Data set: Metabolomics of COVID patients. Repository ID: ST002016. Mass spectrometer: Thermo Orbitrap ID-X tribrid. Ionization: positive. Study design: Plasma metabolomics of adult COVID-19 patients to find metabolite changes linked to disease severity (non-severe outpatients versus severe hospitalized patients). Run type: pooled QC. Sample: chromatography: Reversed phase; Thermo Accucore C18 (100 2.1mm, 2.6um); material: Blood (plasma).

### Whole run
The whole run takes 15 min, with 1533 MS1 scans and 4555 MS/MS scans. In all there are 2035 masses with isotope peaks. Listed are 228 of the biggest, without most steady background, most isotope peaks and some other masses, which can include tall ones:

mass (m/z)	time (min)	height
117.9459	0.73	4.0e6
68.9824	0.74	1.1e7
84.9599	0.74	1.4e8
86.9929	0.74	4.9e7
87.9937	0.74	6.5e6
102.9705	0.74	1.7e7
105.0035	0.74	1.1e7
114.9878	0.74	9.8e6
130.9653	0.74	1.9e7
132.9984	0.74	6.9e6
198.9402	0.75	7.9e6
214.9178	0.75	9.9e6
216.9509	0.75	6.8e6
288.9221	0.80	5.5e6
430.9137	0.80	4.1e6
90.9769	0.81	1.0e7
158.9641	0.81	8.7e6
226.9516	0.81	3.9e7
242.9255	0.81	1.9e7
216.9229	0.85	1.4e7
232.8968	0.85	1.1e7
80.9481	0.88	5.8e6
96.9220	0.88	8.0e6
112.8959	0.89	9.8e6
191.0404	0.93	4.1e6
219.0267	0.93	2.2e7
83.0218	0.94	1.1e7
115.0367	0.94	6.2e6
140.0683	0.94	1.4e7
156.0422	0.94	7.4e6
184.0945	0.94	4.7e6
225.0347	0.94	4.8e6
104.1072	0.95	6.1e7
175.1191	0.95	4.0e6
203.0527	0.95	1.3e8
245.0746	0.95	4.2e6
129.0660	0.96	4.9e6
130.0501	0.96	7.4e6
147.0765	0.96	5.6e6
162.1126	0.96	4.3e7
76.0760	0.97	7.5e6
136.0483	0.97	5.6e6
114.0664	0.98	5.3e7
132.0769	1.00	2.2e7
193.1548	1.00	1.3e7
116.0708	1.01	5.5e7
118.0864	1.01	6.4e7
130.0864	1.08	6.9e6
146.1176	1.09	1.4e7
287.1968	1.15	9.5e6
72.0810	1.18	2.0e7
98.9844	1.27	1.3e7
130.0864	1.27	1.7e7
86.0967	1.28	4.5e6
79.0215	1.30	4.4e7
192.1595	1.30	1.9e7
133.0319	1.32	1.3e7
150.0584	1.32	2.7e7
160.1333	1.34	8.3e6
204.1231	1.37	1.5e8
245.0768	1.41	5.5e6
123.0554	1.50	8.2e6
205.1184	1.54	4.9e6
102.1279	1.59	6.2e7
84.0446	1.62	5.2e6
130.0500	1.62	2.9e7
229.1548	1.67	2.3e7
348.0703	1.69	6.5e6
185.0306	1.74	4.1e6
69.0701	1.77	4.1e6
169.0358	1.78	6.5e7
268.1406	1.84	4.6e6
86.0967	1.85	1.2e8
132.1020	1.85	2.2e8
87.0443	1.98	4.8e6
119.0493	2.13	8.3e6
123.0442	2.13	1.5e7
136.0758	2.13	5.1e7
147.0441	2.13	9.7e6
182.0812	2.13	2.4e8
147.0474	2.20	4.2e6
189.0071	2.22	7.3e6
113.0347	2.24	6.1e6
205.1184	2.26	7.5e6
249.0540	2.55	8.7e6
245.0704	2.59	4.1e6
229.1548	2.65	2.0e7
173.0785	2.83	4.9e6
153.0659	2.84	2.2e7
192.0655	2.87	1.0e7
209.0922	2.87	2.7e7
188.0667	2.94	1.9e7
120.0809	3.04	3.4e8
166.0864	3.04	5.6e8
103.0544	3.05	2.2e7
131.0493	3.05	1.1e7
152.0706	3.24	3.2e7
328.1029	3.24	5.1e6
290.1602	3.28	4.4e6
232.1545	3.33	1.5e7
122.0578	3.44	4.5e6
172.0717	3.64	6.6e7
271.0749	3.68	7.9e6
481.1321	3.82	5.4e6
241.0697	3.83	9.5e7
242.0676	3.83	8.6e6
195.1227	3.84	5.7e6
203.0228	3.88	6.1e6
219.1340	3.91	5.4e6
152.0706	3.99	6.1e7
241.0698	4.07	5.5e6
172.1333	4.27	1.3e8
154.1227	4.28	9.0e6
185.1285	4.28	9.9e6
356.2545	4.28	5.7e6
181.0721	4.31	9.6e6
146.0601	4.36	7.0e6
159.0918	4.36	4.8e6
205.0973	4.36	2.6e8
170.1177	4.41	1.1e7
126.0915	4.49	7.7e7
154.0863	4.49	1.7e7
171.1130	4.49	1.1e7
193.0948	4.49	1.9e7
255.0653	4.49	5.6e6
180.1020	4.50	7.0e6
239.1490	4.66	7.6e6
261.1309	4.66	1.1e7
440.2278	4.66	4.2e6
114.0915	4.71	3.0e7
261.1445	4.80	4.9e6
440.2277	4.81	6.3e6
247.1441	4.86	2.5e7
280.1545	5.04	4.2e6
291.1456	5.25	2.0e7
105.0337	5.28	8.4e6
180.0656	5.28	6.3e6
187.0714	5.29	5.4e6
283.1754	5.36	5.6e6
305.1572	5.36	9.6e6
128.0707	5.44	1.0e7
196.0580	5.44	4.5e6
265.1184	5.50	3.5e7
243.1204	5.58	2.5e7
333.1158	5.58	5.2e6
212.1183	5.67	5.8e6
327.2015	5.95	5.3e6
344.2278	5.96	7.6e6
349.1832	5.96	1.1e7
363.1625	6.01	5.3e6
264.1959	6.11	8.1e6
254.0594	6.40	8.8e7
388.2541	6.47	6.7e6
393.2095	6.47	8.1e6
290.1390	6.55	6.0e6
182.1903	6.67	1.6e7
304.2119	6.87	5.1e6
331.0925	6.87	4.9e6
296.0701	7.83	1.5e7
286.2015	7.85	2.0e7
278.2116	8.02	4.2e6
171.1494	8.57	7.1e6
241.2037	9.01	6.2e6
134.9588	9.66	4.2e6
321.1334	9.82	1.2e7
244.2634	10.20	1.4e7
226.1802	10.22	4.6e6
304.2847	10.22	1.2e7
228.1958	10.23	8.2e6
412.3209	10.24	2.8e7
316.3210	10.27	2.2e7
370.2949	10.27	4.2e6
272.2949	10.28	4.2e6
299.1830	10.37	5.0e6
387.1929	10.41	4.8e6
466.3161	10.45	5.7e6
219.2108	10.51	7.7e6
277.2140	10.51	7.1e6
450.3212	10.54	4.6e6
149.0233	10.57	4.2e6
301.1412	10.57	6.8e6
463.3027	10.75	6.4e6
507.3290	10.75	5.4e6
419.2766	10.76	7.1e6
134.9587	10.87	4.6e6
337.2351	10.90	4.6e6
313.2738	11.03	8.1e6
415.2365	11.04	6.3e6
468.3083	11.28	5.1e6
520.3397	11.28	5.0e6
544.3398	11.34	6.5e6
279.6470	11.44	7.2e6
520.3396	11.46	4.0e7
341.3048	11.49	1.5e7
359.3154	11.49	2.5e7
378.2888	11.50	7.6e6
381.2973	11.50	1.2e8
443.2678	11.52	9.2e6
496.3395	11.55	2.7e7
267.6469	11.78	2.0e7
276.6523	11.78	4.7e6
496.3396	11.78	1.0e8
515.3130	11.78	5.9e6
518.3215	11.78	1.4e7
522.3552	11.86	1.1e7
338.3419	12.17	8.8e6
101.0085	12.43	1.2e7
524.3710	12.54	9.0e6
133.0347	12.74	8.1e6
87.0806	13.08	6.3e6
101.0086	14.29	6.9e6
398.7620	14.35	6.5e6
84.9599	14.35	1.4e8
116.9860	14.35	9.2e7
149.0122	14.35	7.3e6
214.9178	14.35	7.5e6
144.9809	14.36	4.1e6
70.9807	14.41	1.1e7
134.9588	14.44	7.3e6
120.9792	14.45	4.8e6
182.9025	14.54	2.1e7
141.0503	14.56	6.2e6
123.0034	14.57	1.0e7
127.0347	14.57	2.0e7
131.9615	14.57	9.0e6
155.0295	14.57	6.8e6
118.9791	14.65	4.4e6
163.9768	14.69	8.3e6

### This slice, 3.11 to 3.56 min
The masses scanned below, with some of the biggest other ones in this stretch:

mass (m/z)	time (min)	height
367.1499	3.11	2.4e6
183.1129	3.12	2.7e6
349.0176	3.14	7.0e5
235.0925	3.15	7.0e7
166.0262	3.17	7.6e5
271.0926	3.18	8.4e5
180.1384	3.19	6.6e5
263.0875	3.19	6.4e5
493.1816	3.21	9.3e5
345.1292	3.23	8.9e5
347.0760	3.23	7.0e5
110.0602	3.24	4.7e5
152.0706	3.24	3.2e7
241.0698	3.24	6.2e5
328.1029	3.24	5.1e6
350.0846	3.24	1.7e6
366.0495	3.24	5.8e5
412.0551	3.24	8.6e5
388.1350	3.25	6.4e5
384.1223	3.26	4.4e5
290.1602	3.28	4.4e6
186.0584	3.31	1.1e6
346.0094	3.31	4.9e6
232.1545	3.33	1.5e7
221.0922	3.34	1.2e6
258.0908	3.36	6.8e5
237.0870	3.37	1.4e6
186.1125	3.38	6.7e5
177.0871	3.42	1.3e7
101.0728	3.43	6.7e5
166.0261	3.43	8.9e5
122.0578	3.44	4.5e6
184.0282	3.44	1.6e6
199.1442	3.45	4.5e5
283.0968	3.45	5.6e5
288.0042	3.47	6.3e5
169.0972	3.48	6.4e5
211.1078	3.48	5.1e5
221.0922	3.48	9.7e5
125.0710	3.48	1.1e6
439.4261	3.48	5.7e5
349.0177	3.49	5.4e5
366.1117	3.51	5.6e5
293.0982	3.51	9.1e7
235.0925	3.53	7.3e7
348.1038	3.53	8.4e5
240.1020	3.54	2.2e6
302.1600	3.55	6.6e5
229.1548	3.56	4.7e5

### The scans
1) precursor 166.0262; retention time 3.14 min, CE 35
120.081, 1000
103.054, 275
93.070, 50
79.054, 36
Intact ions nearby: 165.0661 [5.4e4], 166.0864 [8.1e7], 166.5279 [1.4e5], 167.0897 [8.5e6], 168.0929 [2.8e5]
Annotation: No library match. Formula: undetermined. The spectrum may be mixed.

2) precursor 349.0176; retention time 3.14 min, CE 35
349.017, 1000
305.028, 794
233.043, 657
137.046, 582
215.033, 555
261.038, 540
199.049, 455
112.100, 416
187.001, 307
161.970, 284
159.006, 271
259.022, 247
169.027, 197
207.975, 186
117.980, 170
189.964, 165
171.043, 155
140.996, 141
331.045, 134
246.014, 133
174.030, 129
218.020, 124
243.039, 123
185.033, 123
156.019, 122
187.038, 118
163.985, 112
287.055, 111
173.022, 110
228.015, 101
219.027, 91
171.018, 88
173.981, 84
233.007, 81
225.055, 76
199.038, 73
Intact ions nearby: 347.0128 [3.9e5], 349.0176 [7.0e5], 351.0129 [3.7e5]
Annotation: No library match. Formula: undetermined. Precursor loses CO2 to 305.028. Small ions: 137.046 C5H5N4O+.

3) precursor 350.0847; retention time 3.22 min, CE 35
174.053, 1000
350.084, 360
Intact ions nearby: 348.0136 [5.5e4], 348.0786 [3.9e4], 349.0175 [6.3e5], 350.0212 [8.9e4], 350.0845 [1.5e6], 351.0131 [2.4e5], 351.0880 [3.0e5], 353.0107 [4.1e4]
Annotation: [M+Na]+ of C14H17NO8; probably Acetaminophen glucuronide, CC(=O)Nc1ccc(OC2OC(C(=O)O)C(O)C(O)C2O)cc1 or a near isomer. (p = 0.74). Class: Organooxygen compounds.
Peak formulas, by exact mass:
  350.084: C14H17NNaO8+ precursor
  174.053: C8H9NNaO2+

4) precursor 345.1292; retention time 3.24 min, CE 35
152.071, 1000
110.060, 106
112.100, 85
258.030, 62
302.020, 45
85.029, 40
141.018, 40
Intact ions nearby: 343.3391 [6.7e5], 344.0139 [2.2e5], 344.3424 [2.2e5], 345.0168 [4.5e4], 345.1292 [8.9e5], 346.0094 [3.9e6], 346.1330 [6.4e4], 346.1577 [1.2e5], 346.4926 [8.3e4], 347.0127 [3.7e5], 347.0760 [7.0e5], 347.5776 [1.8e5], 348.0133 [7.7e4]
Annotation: Comes out with scan 3, and together they fit one molecule, C14H17NO8, as [M+Na]+ there and [M+NH4]+ here. [M+NH4]+ of C14H17NO8: Acetaminophen glucuronide, CC(=O)Nc1ccc(OC2OC(C(=O)O)C(O)C(O)C2O)cc1, or an isomer much like it. (p = 0.93).
Peak formulas, by exact mass:
  152.071: C8H10NO2+
  141.018: C6H5O4+
  110.060: C6H8NO+
  85.029: C4H5O2+

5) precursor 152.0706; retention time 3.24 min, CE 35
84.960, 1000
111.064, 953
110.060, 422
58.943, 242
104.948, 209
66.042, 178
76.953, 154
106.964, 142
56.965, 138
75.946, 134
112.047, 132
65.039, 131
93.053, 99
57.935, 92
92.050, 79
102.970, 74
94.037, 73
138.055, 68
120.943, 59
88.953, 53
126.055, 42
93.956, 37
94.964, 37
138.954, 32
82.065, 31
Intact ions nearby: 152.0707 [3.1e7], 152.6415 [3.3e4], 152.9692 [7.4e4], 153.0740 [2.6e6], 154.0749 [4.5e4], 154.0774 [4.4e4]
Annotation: C8H10NO2+; most likely C8H9NO2 as [M+H]+. No structure assigned. Some main peaks are unassigned, so the spectrum may be mixed.

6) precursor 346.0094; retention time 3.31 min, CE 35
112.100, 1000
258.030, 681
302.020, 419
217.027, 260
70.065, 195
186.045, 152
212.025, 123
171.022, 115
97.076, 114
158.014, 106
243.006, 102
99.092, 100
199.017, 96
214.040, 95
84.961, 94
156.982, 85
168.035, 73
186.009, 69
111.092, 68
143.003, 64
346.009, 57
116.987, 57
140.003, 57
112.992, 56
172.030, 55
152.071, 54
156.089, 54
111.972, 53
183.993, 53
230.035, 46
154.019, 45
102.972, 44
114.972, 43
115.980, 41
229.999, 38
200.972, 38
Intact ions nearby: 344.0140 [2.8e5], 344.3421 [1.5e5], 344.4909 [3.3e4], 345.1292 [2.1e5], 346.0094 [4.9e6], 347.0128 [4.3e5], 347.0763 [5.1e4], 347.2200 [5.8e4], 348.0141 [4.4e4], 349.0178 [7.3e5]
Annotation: Probably not a sample metabolite as such: iron adduct ion, FeC10H14N2O8+. This scan alone may not settle the call. (p = 0.81)

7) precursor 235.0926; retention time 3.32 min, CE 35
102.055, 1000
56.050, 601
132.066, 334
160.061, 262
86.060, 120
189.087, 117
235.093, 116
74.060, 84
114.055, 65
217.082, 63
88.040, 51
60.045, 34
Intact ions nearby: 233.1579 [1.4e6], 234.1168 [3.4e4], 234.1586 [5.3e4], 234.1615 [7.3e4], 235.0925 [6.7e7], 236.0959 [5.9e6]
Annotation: Likely Ethylenediaminetriacetic acid, O=C(O)CNCCN(CC(=O)O)CC(=O)O (C8H14N2O6, [M+H]+). (p = 0.71).
Peak formulas, by exact mass:
  235.093: C8H15N2O6+ precursor
  217.082: C8H13N2O5+ (loss of H2O)
  189.087: C7H13N2O4+ (loss of CH2O2)
  160.061: C6H10NO4+ from *CCN(CC(=O)O)CC(=O)O
  132.066: C5H10NO3+
  114.055: C5H8NO2+
  102.055: C4H8NO2+ from *CCNCC(=O)O
  88.040: C3H6NO2+
  86.060: C4H8NO+
  74.060: C3H8NO+
  56.050: C3H6N+
Ranked candidates for C8H14N2O6 [M+H]+:
  Ethylenediaminetriacetic acid, O=C(O)CNCCN(CC(=O)O)CC(=O)O, p=71%
  not listed, p=29%

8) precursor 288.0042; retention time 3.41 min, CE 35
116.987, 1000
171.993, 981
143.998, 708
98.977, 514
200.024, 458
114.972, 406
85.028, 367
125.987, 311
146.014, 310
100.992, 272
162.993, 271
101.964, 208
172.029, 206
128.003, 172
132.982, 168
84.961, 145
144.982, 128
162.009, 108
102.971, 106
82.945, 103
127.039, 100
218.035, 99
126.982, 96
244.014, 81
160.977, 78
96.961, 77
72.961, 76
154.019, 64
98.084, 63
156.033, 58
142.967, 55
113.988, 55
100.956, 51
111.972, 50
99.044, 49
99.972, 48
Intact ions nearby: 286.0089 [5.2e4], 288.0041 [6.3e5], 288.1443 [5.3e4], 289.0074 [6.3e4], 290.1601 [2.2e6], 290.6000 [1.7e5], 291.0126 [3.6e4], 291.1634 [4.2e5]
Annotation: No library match. Formula: undetermined. Small ions: 85.028 C4H5O2+.

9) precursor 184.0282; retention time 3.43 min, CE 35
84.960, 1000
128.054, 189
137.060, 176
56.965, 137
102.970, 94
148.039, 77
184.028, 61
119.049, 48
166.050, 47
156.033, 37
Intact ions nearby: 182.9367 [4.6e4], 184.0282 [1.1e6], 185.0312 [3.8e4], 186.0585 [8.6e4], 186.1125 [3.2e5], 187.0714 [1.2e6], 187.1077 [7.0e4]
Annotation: Likely inorganic or metal-containing ion. (p = 0.80)

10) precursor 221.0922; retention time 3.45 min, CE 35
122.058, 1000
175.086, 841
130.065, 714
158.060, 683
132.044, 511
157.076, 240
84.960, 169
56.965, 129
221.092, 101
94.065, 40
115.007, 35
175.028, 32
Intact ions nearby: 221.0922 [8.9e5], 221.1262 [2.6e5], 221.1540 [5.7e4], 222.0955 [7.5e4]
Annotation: C11H13N2O3+; most likely C11H12N2O3 as [M+H]+. No structure assigned. (p = 0.94).
Peak formulas, by exact mass:
  221.092: C11H13N2O3+ precursor
  175.086: C10H11N2O+ (loss of CH2O2)
  158.060: C10H8NO+ (loss of CH5NO2)
  157.076: C10H9N2+ (loss of CH2O2 + H2O)
  132.044: C8H6NO+ (loss of C3H7NO2)
  130.065: C9H8N+ (loss of C2H5NO3)
Ranked candidates for C11H12N2O3 [M+H]+:
  Oxindolylalanine, NC(CC1C(=O)Nc2ccccc21)C(=O)O, p=47%
  O=C(O)C1CC2c3ccccc3NOC2N1, p=7%
  O=C(O)C1CC2(O)c3ccccc3NC2N1, p=4%
  O=C(O)C1NC2Nc3ccccc3C2C1O, p=4%
  not listed, p=38%

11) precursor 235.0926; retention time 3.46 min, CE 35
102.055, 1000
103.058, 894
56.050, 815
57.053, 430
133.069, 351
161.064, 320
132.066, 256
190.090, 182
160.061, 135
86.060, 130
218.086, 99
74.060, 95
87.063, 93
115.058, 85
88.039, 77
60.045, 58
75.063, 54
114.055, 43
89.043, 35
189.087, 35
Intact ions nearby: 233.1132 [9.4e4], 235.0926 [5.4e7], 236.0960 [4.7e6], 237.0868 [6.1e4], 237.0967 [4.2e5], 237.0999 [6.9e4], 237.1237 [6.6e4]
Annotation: Tentatively Ethylenediaminetriacetic acid, O=C(O)CNCCN(CC(=O)O)CC(=O)O (C8H14N2O6, [M+H]+). (p = 0.70). Class: Carboxylic acids and derivatives.
Peak formulas, by exact mass:
  160.061: C6H10NO4+ (loss of C2H5NO2)
  132.066: C5H10NO3+
  114.055: C5H8NO2+
  102.055: C4H8NO2+
  88.039: C3H6NO2+
  86.060: C4H8NO+
  74.060: C3H8NO+
  60.045: C2H6NO+
  56.050: C3H6N+
Ranked candidates for C8H14N2O6 [M+H]+:
  Ethylenediaminetriacetic acid, O=C(O)CNCCN(CC(=O)O)CC(=O)O, p=70%
  not listed, p=30%

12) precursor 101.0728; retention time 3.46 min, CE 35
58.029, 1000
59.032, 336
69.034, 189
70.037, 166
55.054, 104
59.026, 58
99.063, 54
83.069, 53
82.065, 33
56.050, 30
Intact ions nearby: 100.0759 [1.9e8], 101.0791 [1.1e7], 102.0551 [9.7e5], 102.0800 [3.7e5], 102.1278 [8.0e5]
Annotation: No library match. Formula: undetermined. Small ions: 69.034 C4H5O+, 58.029 C2H4NO+, 55.054 C4H7+. The spectrum may be mixed.

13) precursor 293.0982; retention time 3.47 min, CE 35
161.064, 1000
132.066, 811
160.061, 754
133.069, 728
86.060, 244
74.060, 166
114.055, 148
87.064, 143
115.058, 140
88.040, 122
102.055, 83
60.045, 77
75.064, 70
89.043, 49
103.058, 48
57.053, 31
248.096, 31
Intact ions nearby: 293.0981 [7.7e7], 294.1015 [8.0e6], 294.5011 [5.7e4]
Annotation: Likely EDTA, O=C(O)CN(CCN(CC(=O)O)CC(=O)O)CC(=O)O (C10H16N2O8, [M+H]+). (p = 0.90). Class: Carboxylic acids and derivatives.
Peak formulas, by exact mass:
  160.061: C6H10NO4+ from *CCN(CC(=O)O)CC(=O)O
  132.066: C5H10NO3+
  114.055: C5H8NO2+
  102.055: C4H8NO2+
  88.040: C3H6NO2+
  86.060: C4H8NO+
  74.060: C3H8NO+
  60.045: C2H6NO+
Ranked candidates for C10H16N2O8 [M+H]+:
  EDTA, O=C(O)CN(CCN(CC(=O)O)CC(=O)O)CC(=O)O, p=90%
  not listed, p=10%

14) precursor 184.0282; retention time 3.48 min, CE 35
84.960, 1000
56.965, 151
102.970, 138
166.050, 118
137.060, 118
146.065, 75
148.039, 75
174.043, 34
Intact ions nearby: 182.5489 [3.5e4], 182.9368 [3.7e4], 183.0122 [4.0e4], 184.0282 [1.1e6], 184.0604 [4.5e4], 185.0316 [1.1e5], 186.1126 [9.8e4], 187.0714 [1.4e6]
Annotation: Likely inorganic or metal-containing ion. (p = 0.80)

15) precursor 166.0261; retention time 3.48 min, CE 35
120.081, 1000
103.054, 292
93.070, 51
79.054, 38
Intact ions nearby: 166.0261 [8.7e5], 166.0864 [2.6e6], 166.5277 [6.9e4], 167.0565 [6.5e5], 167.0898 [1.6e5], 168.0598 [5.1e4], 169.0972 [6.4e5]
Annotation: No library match. Formula: undetermined. The spectrum may be mixed.

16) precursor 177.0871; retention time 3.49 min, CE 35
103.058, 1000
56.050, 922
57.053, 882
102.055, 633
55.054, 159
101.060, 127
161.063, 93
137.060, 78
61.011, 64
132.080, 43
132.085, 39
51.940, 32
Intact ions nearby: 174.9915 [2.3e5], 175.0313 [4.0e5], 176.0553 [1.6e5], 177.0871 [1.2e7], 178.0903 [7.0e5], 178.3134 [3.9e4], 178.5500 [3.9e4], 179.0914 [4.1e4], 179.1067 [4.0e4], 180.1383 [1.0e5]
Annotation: Composition C6H13N2O4+; not identified further. Some main peaks are unassigned, so the spectrum may be mixed.

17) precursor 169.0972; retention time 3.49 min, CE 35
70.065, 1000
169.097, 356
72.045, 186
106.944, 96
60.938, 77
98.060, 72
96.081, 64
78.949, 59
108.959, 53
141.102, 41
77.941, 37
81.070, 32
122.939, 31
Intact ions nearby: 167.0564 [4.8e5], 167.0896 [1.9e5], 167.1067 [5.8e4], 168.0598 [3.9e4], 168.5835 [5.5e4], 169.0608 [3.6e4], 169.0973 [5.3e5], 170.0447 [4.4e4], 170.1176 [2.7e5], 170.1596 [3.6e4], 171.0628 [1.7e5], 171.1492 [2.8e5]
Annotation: Tentatively Cyclo(-Ala-Pro), CC1N=C(O)C2CCCN2C1=O (C8H12N2O2, [M+H]+). (p = 0.68). Class: Carboxylic acids and derivatives.
Peak formulas, by exact mass:
  169.097: C8H13N2O2+ precursor
  141.102: C7H13N2O+ (loss of CO)
  98.060: C5H8NO+ (loss of C3H5NO)
  96.081: C6H10N+ (loss of C2H3NO2)
  72.045: C3H6NO+ (loss of C5H7NO)
  70.065: C4H8N+ (loss of C4H5NO2)
Ranked candidates for C8H12N2O2 [M+H]+:
  Cyclo(-Ala-Pro), CC1N=C(O)C2CCCN2C1=O, p=68%
  not listed, p=32%

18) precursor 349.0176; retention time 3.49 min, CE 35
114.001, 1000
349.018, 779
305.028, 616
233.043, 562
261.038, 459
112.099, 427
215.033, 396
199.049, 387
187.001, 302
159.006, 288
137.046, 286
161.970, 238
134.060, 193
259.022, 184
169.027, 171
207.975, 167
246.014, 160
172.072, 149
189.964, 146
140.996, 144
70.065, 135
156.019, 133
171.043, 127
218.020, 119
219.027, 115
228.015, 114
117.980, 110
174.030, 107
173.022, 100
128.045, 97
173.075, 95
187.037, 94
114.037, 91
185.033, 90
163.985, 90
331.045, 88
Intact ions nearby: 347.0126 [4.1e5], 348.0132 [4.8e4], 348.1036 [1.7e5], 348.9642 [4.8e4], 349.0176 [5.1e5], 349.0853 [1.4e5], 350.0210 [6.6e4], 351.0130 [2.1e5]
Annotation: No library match. Formula: undetermined. Precursor loses CO2 to 305.028. Small ions: 137.046 C5H5N4O+, 70.065 C4H8N+.

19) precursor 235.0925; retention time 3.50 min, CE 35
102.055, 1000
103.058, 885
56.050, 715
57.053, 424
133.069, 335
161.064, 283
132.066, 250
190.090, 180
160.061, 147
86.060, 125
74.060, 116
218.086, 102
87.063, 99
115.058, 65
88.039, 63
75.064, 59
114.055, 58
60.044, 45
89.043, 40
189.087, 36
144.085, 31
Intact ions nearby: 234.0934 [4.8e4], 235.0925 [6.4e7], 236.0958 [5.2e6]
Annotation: Tentatively Ethylenediaminetriacetic acid, O=C(O)CNCCN(CC(=O)O)CC(=O)O (C8H14N2O6, [M+H]+). (p = 0.70). Class: Carboxylic acids and derivatives.
Peak formulas, by exact mass:
  160.061: C6H10NO4+ (loss of C2H5NO2)
  132.066: C5H10NO3+
  114.055: C5H8NO2+
  102.055: C4H8NO2+
  88.039: C3H6NO2+
  86.060: C4H8NO+
  74.060: C3H8NO+
  60.044: C2H6NO+
  56.050: C3H6N+
Ranked candidates for C8H14N2O6 [M+H]+:
  Ethylenediaminetriacetic acid, O=C(O)CNCCN(CC(=O)O)CC(=O)O, p=70%
  not listed, p=30%

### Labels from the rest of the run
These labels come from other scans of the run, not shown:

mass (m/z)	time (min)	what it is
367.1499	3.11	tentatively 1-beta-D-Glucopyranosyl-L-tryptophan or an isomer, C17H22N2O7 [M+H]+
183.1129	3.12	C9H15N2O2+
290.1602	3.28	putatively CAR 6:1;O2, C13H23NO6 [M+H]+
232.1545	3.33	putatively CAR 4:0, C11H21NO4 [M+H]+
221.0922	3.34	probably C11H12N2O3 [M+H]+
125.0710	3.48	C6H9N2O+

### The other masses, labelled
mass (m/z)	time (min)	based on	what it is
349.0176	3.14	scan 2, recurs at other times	unknown (perhaps background, or a peak's tail)
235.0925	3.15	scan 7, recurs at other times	likely Ethylenediaminetriacetic acid, C8H14N2O6 [M+H]+ (perhaps background, or a peak's tail)
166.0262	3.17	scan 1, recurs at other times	unknown (perhaps background, or a peak's tail)
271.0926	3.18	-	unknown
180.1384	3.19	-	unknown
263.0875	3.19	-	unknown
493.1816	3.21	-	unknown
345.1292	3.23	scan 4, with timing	probably [M+NH4]+ of the molecule that gives 350.0846 (likely Acetaminophen glucuronide or an isomer)
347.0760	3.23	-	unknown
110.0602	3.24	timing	probably an in-source fragment of the molecule that gives 152.0706 (C8H9NO2)
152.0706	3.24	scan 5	probably C8H9NO2 [M+H]+ (the spectrum may be mixed)
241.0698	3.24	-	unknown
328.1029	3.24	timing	probably [M+H]+ of the molecule that gives 350.0846 (likely Acetaminophen glucuronide or an isomer)
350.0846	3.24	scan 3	likely Acetaminophen glucuronide or an isomer, C14H17NO8 [M+Na]+
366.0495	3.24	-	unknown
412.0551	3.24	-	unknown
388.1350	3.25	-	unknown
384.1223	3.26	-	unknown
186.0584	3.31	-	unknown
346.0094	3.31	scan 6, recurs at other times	probably an iron adduct ion (perhaps background, or a peak's tail)
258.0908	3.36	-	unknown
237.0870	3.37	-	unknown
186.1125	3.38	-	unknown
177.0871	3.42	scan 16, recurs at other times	probably C6H13N2O4+ (the spectrum may be mixed) (perhaps background, or a peak's tail)
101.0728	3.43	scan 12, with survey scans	probably an isotope peak of 100.0759
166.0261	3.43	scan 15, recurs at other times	unknown (perhaps background, or a peak's tail)
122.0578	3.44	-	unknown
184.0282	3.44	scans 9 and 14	probably an inorganic or metal-containing ion
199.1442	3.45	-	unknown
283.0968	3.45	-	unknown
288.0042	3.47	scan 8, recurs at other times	unknown (perhaps background, or a peak's tail)
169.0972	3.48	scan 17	tentatively Cyclo(-Ala-Pro), C8H12N2O2 [M+H]+
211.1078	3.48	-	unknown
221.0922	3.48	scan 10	probably C11H12N2O3 [M+H]+
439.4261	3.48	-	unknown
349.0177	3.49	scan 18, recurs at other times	unknown (perhaps background, or a peak's tail)
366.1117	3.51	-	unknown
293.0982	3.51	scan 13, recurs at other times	likely EDTA, C10H16N2O8 [M+H]+, usually a lab contaminant (perhaps background, or a peak's tail)
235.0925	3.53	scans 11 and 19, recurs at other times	tentatively Ethylenediaminetriacetic acid, C8H14N2O6 [M+H]+ (perhaps background, or a peak's tail)
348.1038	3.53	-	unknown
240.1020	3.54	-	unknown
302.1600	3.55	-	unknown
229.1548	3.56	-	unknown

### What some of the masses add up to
- At 3.24 min, 3 masses probably come from one molecule, likely Acetaminophen glucuronide or an isomer (C14H17NO8): 350.0846 [M+Na]+, 328.1029 [M+H]+ and 345.1292 [M+NH4]+.
- At 3.24 min, 2 masses probably come from one molecule, C8H9NO2: 152.0706 [M+H]+ and 110.0602 fragment.